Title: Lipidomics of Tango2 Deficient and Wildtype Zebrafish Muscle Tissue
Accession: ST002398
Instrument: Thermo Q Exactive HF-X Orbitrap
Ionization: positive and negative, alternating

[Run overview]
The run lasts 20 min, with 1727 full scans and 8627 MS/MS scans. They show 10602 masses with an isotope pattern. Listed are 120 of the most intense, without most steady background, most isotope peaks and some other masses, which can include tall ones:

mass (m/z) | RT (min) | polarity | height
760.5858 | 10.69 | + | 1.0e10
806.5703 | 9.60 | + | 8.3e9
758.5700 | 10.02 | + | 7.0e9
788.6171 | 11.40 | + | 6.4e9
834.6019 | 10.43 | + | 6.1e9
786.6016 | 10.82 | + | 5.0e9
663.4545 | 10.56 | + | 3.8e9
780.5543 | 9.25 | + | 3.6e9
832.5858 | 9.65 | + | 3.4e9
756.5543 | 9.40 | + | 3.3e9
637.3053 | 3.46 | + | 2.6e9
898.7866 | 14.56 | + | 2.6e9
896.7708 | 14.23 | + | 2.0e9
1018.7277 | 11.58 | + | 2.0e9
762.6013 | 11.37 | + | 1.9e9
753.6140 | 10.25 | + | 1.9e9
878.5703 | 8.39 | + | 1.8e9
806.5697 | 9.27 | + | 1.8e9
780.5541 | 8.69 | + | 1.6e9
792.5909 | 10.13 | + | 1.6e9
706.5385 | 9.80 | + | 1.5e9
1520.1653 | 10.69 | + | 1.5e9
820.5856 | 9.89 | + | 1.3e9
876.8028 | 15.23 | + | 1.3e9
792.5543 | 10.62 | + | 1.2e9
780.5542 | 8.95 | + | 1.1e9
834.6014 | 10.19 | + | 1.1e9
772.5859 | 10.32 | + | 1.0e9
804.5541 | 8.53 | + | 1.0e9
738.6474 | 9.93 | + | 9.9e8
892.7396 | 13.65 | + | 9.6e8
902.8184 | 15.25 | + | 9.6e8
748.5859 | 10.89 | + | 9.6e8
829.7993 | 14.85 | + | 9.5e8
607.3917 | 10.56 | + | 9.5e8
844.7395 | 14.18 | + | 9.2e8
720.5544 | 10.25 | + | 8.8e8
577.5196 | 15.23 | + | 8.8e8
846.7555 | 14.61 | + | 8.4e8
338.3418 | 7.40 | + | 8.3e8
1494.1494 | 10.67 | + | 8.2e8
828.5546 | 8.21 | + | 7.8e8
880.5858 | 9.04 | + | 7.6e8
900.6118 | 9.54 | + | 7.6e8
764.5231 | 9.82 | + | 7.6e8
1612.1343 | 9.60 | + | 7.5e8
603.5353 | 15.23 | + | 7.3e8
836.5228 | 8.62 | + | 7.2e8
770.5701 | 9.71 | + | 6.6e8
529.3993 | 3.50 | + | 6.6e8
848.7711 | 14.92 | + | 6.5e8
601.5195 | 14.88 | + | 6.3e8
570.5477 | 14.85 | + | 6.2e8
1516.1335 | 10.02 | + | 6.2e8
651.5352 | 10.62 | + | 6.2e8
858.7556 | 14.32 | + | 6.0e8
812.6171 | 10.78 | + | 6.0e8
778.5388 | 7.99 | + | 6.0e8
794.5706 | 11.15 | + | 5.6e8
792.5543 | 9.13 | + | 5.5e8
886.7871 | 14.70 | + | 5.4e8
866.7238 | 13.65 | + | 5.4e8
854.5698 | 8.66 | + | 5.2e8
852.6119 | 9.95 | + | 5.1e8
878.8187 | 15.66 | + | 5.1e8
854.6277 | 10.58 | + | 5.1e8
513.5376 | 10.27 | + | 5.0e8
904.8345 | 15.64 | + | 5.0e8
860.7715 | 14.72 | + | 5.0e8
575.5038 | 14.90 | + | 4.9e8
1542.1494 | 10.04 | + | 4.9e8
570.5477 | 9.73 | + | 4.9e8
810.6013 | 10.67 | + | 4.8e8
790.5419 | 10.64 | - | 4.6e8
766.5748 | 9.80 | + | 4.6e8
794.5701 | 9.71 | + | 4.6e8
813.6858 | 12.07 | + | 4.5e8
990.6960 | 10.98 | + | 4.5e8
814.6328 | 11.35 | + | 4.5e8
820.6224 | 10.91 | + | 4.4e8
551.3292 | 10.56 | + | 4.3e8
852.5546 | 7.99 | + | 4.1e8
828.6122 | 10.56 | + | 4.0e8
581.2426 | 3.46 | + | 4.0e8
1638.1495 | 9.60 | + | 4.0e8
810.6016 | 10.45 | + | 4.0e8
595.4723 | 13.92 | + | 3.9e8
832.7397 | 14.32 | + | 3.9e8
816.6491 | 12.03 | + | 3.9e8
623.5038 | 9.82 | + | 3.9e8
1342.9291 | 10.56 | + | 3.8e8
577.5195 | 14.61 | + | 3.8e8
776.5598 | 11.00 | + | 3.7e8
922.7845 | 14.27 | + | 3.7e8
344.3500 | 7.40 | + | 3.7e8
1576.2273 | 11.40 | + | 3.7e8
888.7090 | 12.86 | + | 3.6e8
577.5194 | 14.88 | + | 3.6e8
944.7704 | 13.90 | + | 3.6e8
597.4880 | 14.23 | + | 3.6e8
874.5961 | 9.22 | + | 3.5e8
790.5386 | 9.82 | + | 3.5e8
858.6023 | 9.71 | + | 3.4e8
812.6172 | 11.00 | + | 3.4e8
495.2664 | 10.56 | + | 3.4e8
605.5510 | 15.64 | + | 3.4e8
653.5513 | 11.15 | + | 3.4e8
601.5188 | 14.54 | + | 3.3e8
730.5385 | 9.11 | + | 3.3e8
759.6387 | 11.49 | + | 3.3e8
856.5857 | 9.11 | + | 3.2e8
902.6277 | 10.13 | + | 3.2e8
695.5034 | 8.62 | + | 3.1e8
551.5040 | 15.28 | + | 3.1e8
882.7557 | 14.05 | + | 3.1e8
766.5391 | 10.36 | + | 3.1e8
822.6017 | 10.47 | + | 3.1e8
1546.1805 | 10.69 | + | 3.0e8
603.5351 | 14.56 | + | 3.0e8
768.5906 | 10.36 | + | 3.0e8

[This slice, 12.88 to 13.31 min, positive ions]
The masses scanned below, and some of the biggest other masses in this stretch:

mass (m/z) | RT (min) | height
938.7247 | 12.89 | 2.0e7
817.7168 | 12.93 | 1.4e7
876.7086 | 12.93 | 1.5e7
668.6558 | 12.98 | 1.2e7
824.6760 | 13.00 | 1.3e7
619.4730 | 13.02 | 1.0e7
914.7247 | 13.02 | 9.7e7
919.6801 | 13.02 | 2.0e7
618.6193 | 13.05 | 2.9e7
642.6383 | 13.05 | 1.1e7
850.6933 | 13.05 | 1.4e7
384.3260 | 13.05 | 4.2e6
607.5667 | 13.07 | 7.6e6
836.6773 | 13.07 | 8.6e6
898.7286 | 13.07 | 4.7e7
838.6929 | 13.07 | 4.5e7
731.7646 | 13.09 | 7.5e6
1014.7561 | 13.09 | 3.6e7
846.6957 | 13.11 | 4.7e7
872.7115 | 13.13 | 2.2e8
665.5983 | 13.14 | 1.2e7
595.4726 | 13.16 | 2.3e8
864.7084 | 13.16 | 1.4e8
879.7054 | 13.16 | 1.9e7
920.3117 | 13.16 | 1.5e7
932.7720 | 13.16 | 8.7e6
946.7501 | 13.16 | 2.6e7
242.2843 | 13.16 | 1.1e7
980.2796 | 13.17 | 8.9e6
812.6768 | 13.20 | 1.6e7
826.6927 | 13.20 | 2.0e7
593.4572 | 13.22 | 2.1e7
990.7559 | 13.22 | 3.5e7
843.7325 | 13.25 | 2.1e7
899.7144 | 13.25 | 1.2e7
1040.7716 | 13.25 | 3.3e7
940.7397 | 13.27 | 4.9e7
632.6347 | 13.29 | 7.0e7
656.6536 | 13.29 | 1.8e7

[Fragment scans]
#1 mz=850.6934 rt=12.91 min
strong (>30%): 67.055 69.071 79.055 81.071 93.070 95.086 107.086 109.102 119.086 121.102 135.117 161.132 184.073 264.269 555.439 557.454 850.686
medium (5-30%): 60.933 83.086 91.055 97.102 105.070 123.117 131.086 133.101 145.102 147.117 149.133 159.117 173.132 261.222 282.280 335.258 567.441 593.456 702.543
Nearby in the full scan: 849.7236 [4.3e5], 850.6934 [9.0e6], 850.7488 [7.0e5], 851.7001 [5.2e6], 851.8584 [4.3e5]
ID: The ion is best explained as C54H92NO6+.
Peak formulas, by exact mass:
67.055 C5H7+
69.071 C5H9+
79.055 C6H7+
81.071 C6H9+
83.086 C6H11+
91.055 C7H7+
93.070 C7H9+
95.086 C7H11+
97.102 C7H13+
105.070 C8H9+
107.086 C8H11+
109.102 C8H13+
119.086 C9H11+
121.102 C9H13+
123.117 C9H15+
131.086 C10H11+
133.101 C10H13+
135.117 C10H15+
145.102 C11H13+
147.117 C11H15+
149.133 C11H17+
159.117 C12H15+
161.132 C12H17+
261.222 C18H29O+
264.269 C18H34N+
282.280 C18H36NO+
567.441 C37H59O4+
593.456 C39H61O4+
850.686 precursor

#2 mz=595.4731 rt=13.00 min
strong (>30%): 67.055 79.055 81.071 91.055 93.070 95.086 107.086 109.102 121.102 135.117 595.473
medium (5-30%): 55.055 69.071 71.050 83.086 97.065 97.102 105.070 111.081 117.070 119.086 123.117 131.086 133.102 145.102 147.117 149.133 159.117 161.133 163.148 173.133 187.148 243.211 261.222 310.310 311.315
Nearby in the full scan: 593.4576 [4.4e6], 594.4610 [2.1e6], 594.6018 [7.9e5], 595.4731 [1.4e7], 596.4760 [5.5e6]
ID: Composition C39H63O4+; not identified further. Likely class: Glycerolipids.
Peak formulas, by exact mass:
55.055 C4H7+
67.055 C5H7+
69.071 C5H9+
71.050 C4H7O+
79.055 C6H7+
81.071 C6H9+
83.086 C6H11+
91.055 C7H7+
93.070 C7H9+
95.086 C7H11+
97.065 C6H9O+
97.102 C7H13+
105.070 C8H9+
107.086 C8H11+
109.102 C8H13+
111.081 C7H11O+
117.070 C9H9+
119.086 C9H11+
121.102 C9H13+
123.117 C9H15+
131.086 C10H11+
133.102 C10H13+
135.117 C10H15+
145.102 C11H13+
147.117 C11H15+
149.133 C11H17+
159.117 C12H15+
161.133 C12H17+
163.148 C12H19+
173.133 C13H17+
187.148 C14H19+
243.211 C18H27+
261.222 C18H29O+
595.473 precursor

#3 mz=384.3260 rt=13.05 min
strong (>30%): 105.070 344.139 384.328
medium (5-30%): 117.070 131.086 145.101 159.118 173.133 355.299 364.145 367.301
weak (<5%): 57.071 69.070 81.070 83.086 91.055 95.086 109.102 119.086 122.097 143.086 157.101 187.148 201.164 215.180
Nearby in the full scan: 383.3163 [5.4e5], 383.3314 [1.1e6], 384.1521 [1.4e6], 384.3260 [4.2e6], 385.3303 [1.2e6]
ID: Tentative composition C26H42NO+.
Peak formulas, by exact mass:
57.071 C4H9+
69.070 C5H9+
81.070 C6H9+
83.086 C6H11+
91.055 C7H7+
95.086 C7H11+
105.070 C8H9+
109.102 C8H13+
117.070 C9H9+
119.086 C9H11+
122.097 C8H12N+
131.086 C10H11+
143.086 C11H11+
145.101 C11H13+
157.101 C12H13+
159.118 C12H15+
173.133 C13H17+
187.148 C14H19+
201.164 C15H21+
215.180 C16H23+
355.299 C25H39O+ (CH3N lost)
367.301 C26H39O+ (NH3 lost)
384.328 precursor

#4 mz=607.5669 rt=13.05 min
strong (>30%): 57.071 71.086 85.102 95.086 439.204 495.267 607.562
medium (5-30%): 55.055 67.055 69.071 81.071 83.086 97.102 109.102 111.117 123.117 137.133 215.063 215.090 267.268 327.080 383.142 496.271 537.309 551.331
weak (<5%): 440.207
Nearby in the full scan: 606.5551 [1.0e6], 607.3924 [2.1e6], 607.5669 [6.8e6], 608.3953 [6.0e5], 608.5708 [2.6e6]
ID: Fragments with one fitting formula: 137.133 C10H17+, 123.117 C9H15+, 111.117 C8H15+, 109.102 C8H13+, 97.102 C7H13+, 95.086 C7H11+, 85.102 C6H13+, 83.086 C6H11+, 81.071 C6H9+, 71.086 C5H11+, 69.071 C5H9+, 67.055 C5H7+, 57.071 C4H9+, 55.055 C4H7+. No formula scored well. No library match.

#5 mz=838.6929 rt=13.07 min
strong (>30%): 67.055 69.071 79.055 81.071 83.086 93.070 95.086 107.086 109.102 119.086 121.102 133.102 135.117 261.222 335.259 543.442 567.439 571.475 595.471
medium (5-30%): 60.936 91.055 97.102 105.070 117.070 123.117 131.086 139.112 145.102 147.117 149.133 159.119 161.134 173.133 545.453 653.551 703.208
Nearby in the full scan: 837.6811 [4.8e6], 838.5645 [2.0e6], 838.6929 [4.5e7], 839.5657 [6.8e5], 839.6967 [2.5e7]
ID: [M+NH4]+ of TG 50:7, C53H88O6 (rule-based lipid annotation).
Peak formulas, by exact mass:
67.055 C5H7+
69.071 C5H9+
79.055 C6H7+
81.071 C6H9+
83.086 C6H11+
91.055 C7H7+
93.070 C7H9+
95.086 C7H11+
97.102 C7H13+
105.070 C8H9+
107.086 C8H11+
109.102 C8H13+
117.070 C9H9+
119.086 C9H11+
121.102 C9H13+
123.117 C9H15+
131.086 C10H11+
133.102 C10H13+
135.117 C10H15+
139.112 C9H15O+
145.102 C11H13+
147.117 C11H15+
149.133 C11H17+
161.134 C12H17+
173.133 C13H17+
261.222 C18H29O+
335.259 C21H35O3+
543.442 C35H59O4+
571.475 C37H63O4+
653.551 C43H73O4+

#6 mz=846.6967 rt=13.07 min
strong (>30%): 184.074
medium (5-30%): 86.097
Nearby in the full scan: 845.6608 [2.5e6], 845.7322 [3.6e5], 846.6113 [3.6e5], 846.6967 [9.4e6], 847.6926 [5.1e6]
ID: C48H97NO8P+; most likely C48H96NO8P as [M+H]+. No structure assigned. Likely class: Glycerophospholipids.
Peak formulas, by exact mass:
86.097 C5H12N+
184.074 C5H15NO4P+

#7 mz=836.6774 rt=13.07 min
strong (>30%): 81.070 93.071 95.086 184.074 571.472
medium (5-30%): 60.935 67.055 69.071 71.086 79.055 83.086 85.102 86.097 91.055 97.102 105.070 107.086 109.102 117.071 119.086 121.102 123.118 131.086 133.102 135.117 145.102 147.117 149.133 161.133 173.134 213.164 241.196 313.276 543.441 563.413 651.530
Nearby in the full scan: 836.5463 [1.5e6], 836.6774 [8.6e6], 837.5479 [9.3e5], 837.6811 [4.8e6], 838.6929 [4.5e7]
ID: Lipid: TG 50:8 (C53H86O6, [M+NH4]+). Sum composition; the individual chains are not resolved.
Peak formulas, by exact mass:
67.055 C5H7+
69.071 C5H9+
71.086 C5H11+
79.055 C6H7+
81.070 C6H9+
83.086 C6H11+
85.102 C6H13+
91.055 C7H7+
93.071 C7H9+
95.086 C7H11+
97.102 C7H13+
105.070 C8H9+
107.086 C8H11+
109.102 C8H13+
117.071 C9H9+
119.086 C9H11+
121.102 C9H13+
123.118 C9H15+
131.086 C10H11+
133.102 C10H13+
135.117 C10H15+
145.102 C11H13+
147.117 C11H15+
149.133 C11H17+
161.133 C12H17+
173.134 C13H17+
213.164 C16H21+
241.196 C18H25+
313.276 C19H37O3+
543.441 C35H59O4+
563.413 C37H55O4+
571.472 C37H63O4+

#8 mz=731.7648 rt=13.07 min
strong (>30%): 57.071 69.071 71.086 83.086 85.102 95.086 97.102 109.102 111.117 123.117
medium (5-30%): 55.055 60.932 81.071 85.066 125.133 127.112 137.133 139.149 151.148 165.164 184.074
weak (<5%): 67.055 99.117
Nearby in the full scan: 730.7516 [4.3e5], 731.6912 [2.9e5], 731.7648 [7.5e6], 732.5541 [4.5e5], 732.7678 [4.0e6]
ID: Formula C50H98O2 ([M+H]+), rings plus double bonds: 2. No structure assigned.
Peak formulas, by exact mass:
55.055 C4H7+
57.071 C4H9+
67.055 C5H7+
69.071 C5H9+
71.086 C5H11+
81.071 C6H9+
83.086 C6H11+
85.066 C5H9O+
85.102 C6H13+
95.086 C7H11+
97.102 C7H13+
99.117 C7H15+
109.102 C8H13+
111.117 C8H15+
123.117 C9H15+
125.133 C9H17+
127.112 C8H15O+
137.133 C10H17+
139.149 C10H19+
151.148 C11H19+
165.164 C12H21+

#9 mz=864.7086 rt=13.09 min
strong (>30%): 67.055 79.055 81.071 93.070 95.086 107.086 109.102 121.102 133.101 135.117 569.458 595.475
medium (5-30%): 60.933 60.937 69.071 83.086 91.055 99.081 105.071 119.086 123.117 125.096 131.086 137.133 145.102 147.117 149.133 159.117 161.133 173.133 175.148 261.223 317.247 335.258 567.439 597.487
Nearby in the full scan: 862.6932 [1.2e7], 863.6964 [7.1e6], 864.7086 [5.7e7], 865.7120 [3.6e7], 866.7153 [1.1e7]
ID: Level 3: TG 52:8 | C55H90O6 | [M+NH4]+.
Peak formulas, by exact mass:
67.055 C5H7+
69.071 C5H9+
79.055 C6H7+
81.071 C6H9+
83.086 C6H11+
91.055 C7H7+
93.070 C7H9+
95.086 C7H11+
99.081 C6H11O+
105.071 C8H9+
107.086 C8H11+
109.102 C8H13+
119.086 C9H11+
121.102 C9H13+
123.117 C9H15+
125.096 C8H13O+
131.086 C10H11+
133.101 C10H13+
135.117 C10H15+
137.133 C10H17+
145.102 C11H13+
147.117 C11H15+
149.133 C11H17+
159.117 C12H15+
161.133 C12H17+
173.133 C13H17+
175.148 C13H19+
261.223 C18H29O+
317.247 C21H33O2+
569.458 C37H61O4+
595.475 C39H63O4+
597.487 C39H65O4+

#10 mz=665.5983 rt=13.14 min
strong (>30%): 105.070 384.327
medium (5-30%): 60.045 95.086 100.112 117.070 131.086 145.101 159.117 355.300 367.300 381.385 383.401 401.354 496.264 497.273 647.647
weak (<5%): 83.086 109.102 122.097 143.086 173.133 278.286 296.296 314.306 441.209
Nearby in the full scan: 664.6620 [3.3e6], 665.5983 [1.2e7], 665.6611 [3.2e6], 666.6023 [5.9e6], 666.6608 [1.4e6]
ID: Tentative composition C44H77N2O2+.
Candidates for C44H76N2O2 [M+H]+, with the chance of each:
CCCCCCCCC=CCCCCCCCC(=O)NCc1cccc(CNC(=O)CCCCCCCC=CCCCCCCCC)c1, p=8%
CCCCCCCCC=CCCCCCCCC(=O)NCc1ccc(CNC(=O)CCCCCCCC=CCCCCCCCC)cc1, p=5%
other, p=87%
Peak formulas, by exact mass:
60.045 C2H6NO+
83.086 C6H11+
95.086 C7H11+
100.112 C6H14N+
105.070 C8H9+
109.102 C8H13+
117.070 C9H9+
122.097 C8H12N+
131.086 C10H11+
143.086 C11H11+
145.101 C11H13+
159.117 C12H15+
173.133 C13H17+
278.286 C19H36N+
296.296 C19H38NO+
314.306 C19H40NO2+
355.300 C25H39O+
367.300 C26H39O+
381.385 C24H49N2O+
383.401 C24H51N2O+
384.327 C26H42NO+
401.354 C26H45N2O+

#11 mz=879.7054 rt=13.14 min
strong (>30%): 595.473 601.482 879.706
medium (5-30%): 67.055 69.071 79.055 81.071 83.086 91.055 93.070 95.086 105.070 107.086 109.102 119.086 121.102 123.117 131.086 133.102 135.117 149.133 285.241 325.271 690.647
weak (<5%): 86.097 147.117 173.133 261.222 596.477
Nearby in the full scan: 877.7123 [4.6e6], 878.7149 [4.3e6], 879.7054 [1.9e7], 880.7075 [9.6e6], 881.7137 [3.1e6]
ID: Fragments with one fitting formula: 149.133 C11H17+, 135.117 C10H15+, 133.102 C10H13+, 131.086 C10H11+, 123.117 C9H15+, 121.102 C9H13+, 119.086 C9H11+, 109.102 C8H13+, 107.086 C8H11+, 105.070 C8H9+, 95.086 C7H11+, 93.070 C7H9+, 91.055 C7H7+, 83.086 C6H11+, 81.071 C6H9+, 79.055 C6H7+, 69.071 C5H9+, 67.055 C5H7+. No formula scored well. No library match.

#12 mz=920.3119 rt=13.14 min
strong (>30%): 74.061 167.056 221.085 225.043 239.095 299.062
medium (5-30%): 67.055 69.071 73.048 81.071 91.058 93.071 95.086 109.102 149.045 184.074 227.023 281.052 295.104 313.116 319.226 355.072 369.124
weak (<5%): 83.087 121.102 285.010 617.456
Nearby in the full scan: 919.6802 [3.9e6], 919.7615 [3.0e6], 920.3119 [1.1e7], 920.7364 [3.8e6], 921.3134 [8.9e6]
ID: Likely siloxane background ion. The spectrum may be mixed.

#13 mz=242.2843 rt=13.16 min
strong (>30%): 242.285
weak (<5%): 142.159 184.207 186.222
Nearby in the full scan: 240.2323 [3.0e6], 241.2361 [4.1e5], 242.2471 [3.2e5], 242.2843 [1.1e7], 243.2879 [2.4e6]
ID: [M]+ of C16H36N; probably Tetrabutylammonium, CCCC[N+](CCCC)(CCCC)CCCC or a near isomer. Likely class: Organonitrogen compounds.
Candidates for C16H36N [M]+, with the chance of each:
Tetrabutylammonium, CCCC[N+](CCCC)(CCCC)CCCC, p=48%
other, p=52%
Peak formulas, by exact mass:
142.159 C9H20N+
184.207 C12H26N+ (C4H10 lost)
186.222 C12H28N+ (C4H8 lost)
242.285 precursor

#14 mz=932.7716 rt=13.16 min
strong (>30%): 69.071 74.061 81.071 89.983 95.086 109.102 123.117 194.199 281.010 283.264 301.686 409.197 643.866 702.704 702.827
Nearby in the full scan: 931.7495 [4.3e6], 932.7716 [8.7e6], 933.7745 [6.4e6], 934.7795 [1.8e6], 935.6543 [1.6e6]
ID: Tentative composition C60H102NO6+.
Peak formulas, by exact mass:
69.071 C5H9+
81.071 C6H9+
95.086 C7H11+
109.102 C8H13+
123.117 C9H15+
283.264 C18H35O2+
702.704 C51H90+•

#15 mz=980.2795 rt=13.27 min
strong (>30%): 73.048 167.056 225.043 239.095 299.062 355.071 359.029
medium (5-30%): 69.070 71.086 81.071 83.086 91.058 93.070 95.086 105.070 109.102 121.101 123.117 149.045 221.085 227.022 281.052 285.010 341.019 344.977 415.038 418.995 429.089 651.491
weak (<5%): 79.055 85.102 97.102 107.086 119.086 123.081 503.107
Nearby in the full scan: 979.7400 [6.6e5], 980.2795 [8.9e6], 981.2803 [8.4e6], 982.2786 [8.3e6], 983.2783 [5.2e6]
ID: Fragments with one fitting formula: 123.117 C9H15+, 121.101 C9H13+, 109.102 C8H13+, 105.070 C8H9+, 95.086 C7H11+, 93.070 C7H9+, 83.086 C6H11+, 81.071 C6H9+, 71.086 C5H11+, 69.070 C5H9+. No formula scored well. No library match.

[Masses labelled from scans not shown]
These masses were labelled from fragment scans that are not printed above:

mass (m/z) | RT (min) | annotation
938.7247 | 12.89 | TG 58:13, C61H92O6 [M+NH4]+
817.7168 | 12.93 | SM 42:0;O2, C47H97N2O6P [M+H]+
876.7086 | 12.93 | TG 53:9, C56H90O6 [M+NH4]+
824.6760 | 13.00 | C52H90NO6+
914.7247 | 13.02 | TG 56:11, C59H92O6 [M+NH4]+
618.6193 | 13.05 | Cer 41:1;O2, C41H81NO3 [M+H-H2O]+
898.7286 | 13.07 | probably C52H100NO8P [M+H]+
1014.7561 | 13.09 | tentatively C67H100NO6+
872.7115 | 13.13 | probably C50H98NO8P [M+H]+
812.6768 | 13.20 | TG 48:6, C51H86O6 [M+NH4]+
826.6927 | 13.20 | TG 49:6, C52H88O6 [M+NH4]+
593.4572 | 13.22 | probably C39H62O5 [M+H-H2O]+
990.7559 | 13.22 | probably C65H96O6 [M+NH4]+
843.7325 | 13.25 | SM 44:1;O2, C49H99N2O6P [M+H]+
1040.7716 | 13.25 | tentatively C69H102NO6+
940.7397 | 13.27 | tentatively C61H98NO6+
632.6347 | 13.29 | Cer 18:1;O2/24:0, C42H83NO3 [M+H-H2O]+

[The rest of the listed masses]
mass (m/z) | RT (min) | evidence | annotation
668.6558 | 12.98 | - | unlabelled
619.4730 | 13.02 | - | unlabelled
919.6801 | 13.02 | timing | probably [M+Na]+ of the molecule that gives 914.7247 (TG 56:11)
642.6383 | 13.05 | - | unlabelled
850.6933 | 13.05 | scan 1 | C54H92NO6+
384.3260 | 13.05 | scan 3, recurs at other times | tentatively C26H42NO+ (perhaps background, or a peak's tail)
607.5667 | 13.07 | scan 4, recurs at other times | unlabelled (perhaps background, or a peak's tail)
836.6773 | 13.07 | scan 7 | TG 50:8, C53H86O6 [M+NH4]+
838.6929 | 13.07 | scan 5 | TG 50:7, C53H88O6 [M+NH4]+
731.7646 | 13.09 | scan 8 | probably C50H98O2 [M+H]+
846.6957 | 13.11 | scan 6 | probably C48H96NO8P [M+H]+
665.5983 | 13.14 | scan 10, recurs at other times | tentatively C44H77N2O2+ (perhaps background, or a peak's tail)
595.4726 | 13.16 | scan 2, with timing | C39H63O4+, probably an in-source fragment of the molecule that gives 864.7084 (TG 52:8)
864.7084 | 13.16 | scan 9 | TG 52:8, C55H90O6 [M+NH4]+
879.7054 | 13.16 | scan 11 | unlabelled
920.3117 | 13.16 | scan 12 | probably a siloxane background ion
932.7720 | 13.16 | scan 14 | tentatively C60H102NO6+
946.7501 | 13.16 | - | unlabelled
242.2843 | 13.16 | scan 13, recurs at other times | likely Tetrabutylammonium or an isomer, C16H36N [M]+, usually a lab contaminant (perhaps background, or a peak's tail)
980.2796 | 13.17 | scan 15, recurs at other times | unlabelled (perhaps background, or a peak's tail)
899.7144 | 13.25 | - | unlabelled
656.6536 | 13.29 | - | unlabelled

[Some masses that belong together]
- At 13.02 min, 2 masses probably come from one molecule, TG 56:11 (C59H92O6): 914.7247 [M+NH4]+ and 919.6801 [M+Na]+.
- At 13.16 min, 2 masses probably come from one molecule, TG 52:8 (C55H90O6): 864.7084 [M+NH4]+ and 595.4726 fragment.